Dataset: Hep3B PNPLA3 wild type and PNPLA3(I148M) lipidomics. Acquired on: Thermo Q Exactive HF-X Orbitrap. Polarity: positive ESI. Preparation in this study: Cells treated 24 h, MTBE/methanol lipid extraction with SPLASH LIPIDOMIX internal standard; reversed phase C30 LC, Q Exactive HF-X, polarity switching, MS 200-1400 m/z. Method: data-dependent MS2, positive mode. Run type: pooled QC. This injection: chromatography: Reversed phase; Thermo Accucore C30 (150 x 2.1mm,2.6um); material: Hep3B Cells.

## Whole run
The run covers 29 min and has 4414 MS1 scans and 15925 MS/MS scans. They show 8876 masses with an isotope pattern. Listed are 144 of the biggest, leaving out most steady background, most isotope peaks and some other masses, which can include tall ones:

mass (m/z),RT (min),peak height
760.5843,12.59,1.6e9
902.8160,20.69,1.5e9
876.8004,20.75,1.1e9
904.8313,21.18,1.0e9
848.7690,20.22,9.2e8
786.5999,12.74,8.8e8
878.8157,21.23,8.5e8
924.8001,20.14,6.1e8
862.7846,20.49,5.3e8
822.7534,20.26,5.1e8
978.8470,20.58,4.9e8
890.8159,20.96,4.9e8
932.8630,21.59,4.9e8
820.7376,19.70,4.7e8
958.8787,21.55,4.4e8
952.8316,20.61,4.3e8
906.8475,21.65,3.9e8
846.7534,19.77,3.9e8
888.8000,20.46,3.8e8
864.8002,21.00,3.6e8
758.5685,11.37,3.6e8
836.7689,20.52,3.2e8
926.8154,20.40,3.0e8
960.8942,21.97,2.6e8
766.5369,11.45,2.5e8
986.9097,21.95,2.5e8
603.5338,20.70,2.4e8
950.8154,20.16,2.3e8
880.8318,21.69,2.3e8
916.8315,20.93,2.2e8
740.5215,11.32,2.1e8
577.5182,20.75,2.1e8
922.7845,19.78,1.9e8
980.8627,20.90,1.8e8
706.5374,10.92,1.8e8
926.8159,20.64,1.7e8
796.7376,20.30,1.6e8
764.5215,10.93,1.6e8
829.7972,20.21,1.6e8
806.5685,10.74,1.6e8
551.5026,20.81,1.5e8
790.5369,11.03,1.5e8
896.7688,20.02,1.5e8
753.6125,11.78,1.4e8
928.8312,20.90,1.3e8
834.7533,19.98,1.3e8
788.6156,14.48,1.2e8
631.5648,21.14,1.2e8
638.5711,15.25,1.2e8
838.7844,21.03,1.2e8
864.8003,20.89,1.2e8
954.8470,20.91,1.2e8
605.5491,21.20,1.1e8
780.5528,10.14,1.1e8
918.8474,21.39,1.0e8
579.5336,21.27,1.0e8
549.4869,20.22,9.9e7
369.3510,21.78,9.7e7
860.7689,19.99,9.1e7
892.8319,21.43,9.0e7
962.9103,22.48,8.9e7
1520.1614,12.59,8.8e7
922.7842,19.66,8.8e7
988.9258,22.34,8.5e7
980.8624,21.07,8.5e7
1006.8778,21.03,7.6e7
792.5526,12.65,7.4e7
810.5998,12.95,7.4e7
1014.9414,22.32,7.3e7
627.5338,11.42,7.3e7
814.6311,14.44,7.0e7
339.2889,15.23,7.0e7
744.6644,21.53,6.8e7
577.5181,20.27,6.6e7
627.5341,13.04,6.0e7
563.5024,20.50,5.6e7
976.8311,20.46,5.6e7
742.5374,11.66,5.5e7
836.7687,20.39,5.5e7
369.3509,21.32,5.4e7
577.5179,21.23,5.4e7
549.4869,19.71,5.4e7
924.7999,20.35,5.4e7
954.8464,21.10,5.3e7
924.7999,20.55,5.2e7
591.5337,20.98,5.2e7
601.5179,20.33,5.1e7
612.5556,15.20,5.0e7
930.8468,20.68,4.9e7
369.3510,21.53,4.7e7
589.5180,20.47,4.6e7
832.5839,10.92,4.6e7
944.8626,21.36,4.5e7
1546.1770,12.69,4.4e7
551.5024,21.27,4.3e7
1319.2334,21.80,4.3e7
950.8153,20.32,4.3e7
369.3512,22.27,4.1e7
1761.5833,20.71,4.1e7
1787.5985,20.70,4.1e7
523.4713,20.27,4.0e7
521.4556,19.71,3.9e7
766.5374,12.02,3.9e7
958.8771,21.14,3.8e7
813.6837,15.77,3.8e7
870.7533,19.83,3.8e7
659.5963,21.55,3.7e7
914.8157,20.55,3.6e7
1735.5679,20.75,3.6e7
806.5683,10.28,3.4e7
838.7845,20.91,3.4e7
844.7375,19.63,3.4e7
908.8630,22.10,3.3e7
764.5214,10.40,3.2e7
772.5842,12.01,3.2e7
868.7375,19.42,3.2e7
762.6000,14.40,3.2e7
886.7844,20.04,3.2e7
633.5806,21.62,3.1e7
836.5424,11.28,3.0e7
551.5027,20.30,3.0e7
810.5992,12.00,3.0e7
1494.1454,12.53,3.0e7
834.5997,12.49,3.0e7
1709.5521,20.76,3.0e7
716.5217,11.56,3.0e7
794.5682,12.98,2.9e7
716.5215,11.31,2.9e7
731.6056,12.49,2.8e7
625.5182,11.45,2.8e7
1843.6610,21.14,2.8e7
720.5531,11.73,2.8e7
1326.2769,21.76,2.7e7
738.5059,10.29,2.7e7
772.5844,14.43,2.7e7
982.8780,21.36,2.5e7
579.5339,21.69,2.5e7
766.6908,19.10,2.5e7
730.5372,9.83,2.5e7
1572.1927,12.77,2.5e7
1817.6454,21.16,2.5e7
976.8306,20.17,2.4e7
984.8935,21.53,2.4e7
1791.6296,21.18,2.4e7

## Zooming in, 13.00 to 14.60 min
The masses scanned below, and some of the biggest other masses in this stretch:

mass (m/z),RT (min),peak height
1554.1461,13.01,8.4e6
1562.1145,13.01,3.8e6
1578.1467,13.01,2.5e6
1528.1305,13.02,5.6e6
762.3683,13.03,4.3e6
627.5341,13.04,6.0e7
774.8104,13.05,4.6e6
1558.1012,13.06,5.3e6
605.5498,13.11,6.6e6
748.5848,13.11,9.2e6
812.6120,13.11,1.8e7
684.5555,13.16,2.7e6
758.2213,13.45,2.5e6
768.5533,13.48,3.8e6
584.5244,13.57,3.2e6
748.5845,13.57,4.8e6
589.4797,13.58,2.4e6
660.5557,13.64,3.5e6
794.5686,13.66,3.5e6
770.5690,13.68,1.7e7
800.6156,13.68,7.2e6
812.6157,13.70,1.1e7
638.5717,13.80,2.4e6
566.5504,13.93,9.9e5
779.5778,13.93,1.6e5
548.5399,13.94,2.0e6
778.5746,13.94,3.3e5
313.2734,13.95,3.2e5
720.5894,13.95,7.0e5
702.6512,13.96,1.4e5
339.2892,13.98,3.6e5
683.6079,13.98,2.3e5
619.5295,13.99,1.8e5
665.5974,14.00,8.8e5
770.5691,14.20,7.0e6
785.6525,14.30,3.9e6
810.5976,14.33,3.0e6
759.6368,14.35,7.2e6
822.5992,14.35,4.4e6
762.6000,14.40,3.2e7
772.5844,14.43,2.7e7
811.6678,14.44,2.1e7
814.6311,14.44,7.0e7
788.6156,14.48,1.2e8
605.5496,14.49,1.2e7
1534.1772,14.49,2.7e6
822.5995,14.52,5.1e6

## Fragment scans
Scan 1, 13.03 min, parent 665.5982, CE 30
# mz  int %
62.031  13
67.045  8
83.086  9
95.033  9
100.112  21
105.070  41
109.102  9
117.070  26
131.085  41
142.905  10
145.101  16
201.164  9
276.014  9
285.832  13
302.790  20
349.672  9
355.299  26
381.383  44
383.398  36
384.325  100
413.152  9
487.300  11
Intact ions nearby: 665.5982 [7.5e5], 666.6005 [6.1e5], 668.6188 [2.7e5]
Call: No confident formula. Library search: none.

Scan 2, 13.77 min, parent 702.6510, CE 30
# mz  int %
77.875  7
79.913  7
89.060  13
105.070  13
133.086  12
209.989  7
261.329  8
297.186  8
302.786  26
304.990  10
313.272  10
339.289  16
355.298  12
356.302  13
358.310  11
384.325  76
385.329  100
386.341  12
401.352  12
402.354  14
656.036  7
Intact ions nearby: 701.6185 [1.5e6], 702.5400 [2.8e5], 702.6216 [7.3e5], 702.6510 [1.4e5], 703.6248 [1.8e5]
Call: No confident formula. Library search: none. The spectrum may be mixed.

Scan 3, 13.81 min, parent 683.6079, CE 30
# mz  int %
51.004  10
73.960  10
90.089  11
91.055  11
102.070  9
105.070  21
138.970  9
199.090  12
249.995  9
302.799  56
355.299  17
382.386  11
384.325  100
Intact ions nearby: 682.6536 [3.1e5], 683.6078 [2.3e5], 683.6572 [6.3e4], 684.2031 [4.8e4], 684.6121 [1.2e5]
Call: No confident formula. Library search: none.

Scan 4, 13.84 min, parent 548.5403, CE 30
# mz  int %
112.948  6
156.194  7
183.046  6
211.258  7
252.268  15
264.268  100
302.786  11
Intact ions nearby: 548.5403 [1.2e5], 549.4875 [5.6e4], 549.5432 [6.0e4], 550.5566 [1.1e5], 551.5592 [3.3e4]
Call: [M+H-H2O]+ of Cer 18:1;O2/18:0, C36H71NO3 (rule-based lipid annotation).
Peaks:
m/z 264.268 C18H34N+

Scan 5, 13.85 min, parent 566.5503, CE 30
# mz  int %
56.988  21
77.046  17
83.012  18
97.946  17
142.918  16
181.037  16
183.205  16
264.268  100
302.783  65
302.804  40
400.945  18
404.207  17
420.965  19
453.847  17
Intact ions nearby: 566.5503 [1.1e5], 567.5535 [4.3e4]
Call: Best ion formula, uncertain: C36H72NO3+. Some main peaks are unassigned, so the spectrum may be mixed.

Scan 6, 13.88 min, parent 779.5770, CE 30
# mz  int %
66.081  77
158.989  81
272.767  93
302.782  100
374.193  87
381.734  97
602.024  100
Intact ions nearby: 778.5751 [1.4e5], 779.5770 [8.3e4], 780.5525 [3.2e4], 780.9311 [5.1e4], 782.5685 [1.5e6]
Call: Best ion formula, uncertain: C45H81NO7P+. The selected precursor is its M+1 isotope peak.

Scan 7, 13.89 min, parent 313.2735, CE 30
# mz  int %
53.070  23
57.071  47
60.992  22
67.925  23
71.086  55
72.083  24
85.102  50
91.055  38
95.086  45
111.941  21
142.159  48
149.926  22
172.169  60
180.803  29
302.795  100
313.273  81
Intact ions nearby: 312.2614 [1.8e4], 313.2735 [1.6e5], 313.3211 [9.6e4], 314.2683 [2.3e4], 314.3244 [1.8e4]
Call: Best ion formula, uncertain: C19H37O3+. Possibly formed in the source.

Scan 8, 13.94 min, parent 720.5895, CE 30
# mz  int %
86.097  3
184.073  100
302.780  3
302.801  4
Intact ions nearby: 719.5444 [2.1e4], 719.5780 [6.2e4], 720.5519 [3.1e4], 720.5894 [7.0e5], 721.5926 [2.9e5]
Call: [M+H]+ of PC O-32:0, C40H82NO7P (rule-based lipid annotation).
Peaks:
m/z 184.073 C5H15NO4P+

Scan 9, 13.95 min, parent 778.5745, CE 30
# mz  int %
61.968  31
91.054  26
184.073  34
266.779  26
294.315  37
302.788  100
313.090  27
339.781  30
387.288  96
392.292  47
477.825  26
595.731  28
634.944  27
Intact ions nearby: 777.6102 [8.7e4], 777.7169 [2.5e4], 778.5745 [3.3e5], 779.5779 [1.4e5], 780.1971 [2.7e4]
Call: Best ion formula, uncertain: C45H81NO7P+. Some main peaks are unassigned, so the spectrum may be mixed.

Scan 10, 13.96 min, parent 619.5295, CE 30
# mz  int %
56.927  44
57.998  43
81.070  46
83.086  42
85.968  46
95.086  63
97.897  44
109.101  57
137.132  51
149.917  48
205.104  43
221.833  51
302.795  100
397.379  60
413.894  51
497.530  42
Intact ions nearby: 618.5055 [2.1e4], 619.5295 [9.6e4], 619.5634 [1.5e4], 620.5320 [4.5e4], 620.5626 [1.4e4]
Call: Best ion formula, uncertain: C39H71O5+. Another ion of the same compound would help confirm this. Some main peaks are unassigned, so the spectrum may be mixed.

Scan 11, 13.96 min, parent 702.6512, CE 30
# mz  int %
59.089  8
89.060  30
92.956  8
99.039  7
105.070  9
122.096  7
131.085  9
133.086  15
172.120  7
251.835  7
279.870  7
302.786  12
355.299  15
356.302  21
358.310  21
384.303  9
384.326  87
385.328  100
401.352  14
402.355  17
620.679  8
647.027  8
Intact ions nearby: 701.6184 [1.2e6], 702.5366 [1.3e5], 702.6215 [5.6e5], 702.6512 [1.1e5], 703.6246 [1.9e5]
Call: No confident formula. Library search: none. The spectrum may be mixed.

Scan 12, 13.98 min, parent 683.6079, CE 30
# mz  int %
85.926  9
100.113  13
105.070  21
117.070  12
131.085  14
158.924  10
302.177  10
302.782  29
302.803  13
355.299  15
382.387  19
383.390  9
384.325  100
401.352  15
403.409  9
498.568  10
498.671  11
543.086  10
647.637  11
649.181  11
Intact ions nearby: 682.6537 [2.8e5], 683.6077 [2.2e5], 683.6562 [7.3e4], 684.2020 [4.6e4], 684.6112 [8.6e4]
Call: No confident formula. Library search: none.

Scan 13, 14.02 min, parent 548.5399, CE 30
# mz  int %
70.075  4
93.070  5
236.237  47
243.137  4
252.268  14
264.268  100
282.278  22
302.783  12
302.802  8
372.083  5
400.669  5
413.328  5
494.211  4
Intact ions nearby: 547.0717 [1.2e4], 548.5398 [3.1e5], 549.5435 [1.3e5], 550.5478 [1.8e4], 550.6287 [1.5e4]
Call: ceramide; Cer 36:1;O2; C36H71NO3; [M+H-H2O]+.
Peaks:
m/z 93.070 C7H9+
m/z 236.237 C16H30N+
m/z 252.268 C17H34N+

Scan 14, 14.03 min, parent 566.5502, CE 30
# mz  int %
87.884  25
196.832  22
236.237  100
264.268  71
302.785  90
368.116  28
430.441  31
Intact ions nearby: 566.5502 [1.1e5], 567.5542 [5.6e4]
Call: Best ion formula, uncertain: C36H72NO3+.

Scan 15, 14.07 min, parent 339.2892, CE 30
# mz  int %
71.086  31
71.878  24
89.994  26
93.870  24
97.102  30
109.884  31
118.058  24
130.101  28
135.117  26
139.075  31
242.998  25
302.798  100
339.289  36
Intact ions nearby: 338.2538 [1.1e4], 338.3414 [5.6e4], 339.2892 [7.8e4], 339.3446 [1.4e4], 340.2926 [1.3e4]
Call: The ion is C21H39O3+. Possibly formed in the source. Some main peaks are unassigned, so the spectrum may be mixed.

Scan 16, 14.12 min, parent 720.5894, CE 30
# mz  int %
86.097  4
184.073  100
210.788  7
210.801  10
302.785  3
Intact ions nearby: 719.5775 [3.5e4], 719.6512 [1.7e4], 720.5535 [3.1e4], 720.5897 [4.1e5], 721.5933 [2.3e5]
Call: ether phosphatidylcholine; PC O-32:0; C40H82NO7P; [M+H]+.
Peaks:
m/z 86.097 C5H12N+
m/z 184.073 C5H15NO4P+

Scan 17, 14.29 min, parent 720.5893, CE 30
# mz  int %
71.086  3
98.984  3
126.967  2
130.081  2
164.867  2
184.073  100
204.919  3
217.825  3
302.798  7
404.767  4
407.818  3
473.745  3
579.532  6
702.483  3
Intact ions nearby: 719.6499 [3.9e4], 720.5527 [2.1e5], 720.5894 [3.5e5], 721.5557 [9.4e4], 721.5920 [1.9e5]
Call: Level 3: PC O-32:0 | C40H82NO7P | [M+H]+.
Peaks:
m/z 184.073 C5H15NO4P+

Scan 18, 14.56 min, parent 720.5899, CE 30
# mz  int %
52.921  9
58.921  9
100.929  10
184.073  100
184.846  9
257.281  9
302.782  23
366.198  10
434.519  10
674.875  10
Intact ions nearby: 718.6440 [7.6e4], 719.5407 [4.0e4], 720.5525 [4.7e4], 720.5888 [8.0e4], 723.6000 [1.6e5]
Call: ether phosphatidylcholine; PC O-32:0; C40H82NO7P; [M+H]+.
Peaks:
m/z 184.073 C5H15NO4P+

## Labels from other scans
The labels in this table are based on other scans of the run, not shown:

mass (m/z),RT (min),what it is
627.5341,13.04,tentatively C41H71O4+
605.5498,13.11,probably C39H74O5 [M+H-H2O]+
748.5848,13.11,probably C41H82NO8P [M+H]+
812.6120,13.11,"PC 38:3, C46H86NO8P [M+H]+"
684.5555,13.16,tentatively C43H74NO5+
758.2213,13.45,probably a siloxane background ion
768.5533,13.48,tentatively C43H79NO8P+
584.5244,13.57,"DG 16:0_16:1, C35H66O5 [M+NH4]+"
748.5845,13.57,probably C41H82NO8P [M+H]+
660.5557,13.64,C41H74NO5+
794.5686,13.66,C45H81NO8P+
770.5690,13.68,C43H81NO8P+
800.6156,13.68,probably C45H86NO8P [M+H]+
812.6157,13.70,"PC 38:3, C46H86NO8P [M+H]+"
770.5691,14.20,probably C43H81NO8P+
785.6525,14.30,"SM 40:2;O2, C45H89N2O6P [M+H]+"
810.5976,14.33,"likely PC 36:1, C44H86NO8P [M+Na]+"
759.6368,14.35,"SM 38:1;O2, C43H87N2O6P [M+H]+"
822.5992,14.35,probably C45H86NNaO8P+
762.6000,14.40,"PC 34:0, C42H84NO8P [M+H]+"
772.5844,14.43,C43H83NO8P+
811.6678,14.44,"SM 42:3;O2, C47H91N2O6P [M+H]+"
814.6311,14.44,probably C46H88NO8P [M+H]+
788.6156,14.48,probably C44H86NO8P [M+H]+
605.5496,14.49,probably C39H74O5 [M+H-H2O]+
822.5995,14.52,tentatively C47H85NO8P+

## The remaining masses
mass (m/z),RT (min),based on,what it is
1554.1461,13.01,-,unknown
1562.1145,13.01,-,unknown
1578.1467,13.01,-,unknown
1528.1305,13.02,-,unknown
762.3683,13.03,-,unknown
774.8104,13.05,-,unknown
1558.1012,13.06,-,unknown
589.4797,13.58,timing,probably [M+Na]+ of the molecule that gives 584.5244 (DG 16:0_16:1)
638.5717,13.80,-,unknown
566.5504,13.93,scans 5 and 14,tentatively C36H72NO3+ (the spectrum may be mixed)
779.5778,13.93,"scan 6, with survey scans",probably an isotope peak of 778.5746
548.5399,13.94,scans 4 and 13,"Cer 18:1;O2/18:0, C36H71NO3 [M+H-H2O]+"
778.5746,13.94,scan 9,tentatively C45H81NO7P+ (the spectrum may be mixed)
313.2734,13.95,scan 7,tentatively C19H37O3+
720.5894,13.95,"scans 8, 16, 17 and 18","PC O-32:0, C40H82NO7P [M+H]+"
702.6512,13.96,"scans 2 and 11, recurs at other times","unknown (perhaps background, or a peak's tail)"
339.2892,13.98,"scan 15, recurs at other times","probably C21H39O3+ (the spectrum may be mixed) (perhaps background, or a peak's tail)"
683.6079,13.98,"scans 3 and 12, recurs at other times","unknown (perhaps background, or a peak's tail)"
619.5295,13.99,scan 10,tentatively C39H71O5+ (the spectrum may be mixed)
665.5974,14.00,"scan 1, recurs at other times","unknown (perhaps background, or a peak's tail)"
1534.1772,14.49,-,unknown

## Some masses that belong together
- At 13.57 min, 2 masses probably come from one molecule, DG 16:0_16:1 (C35H66O5): 584.5244 [M+NH4]+ and 589.4797 [M+Na]+.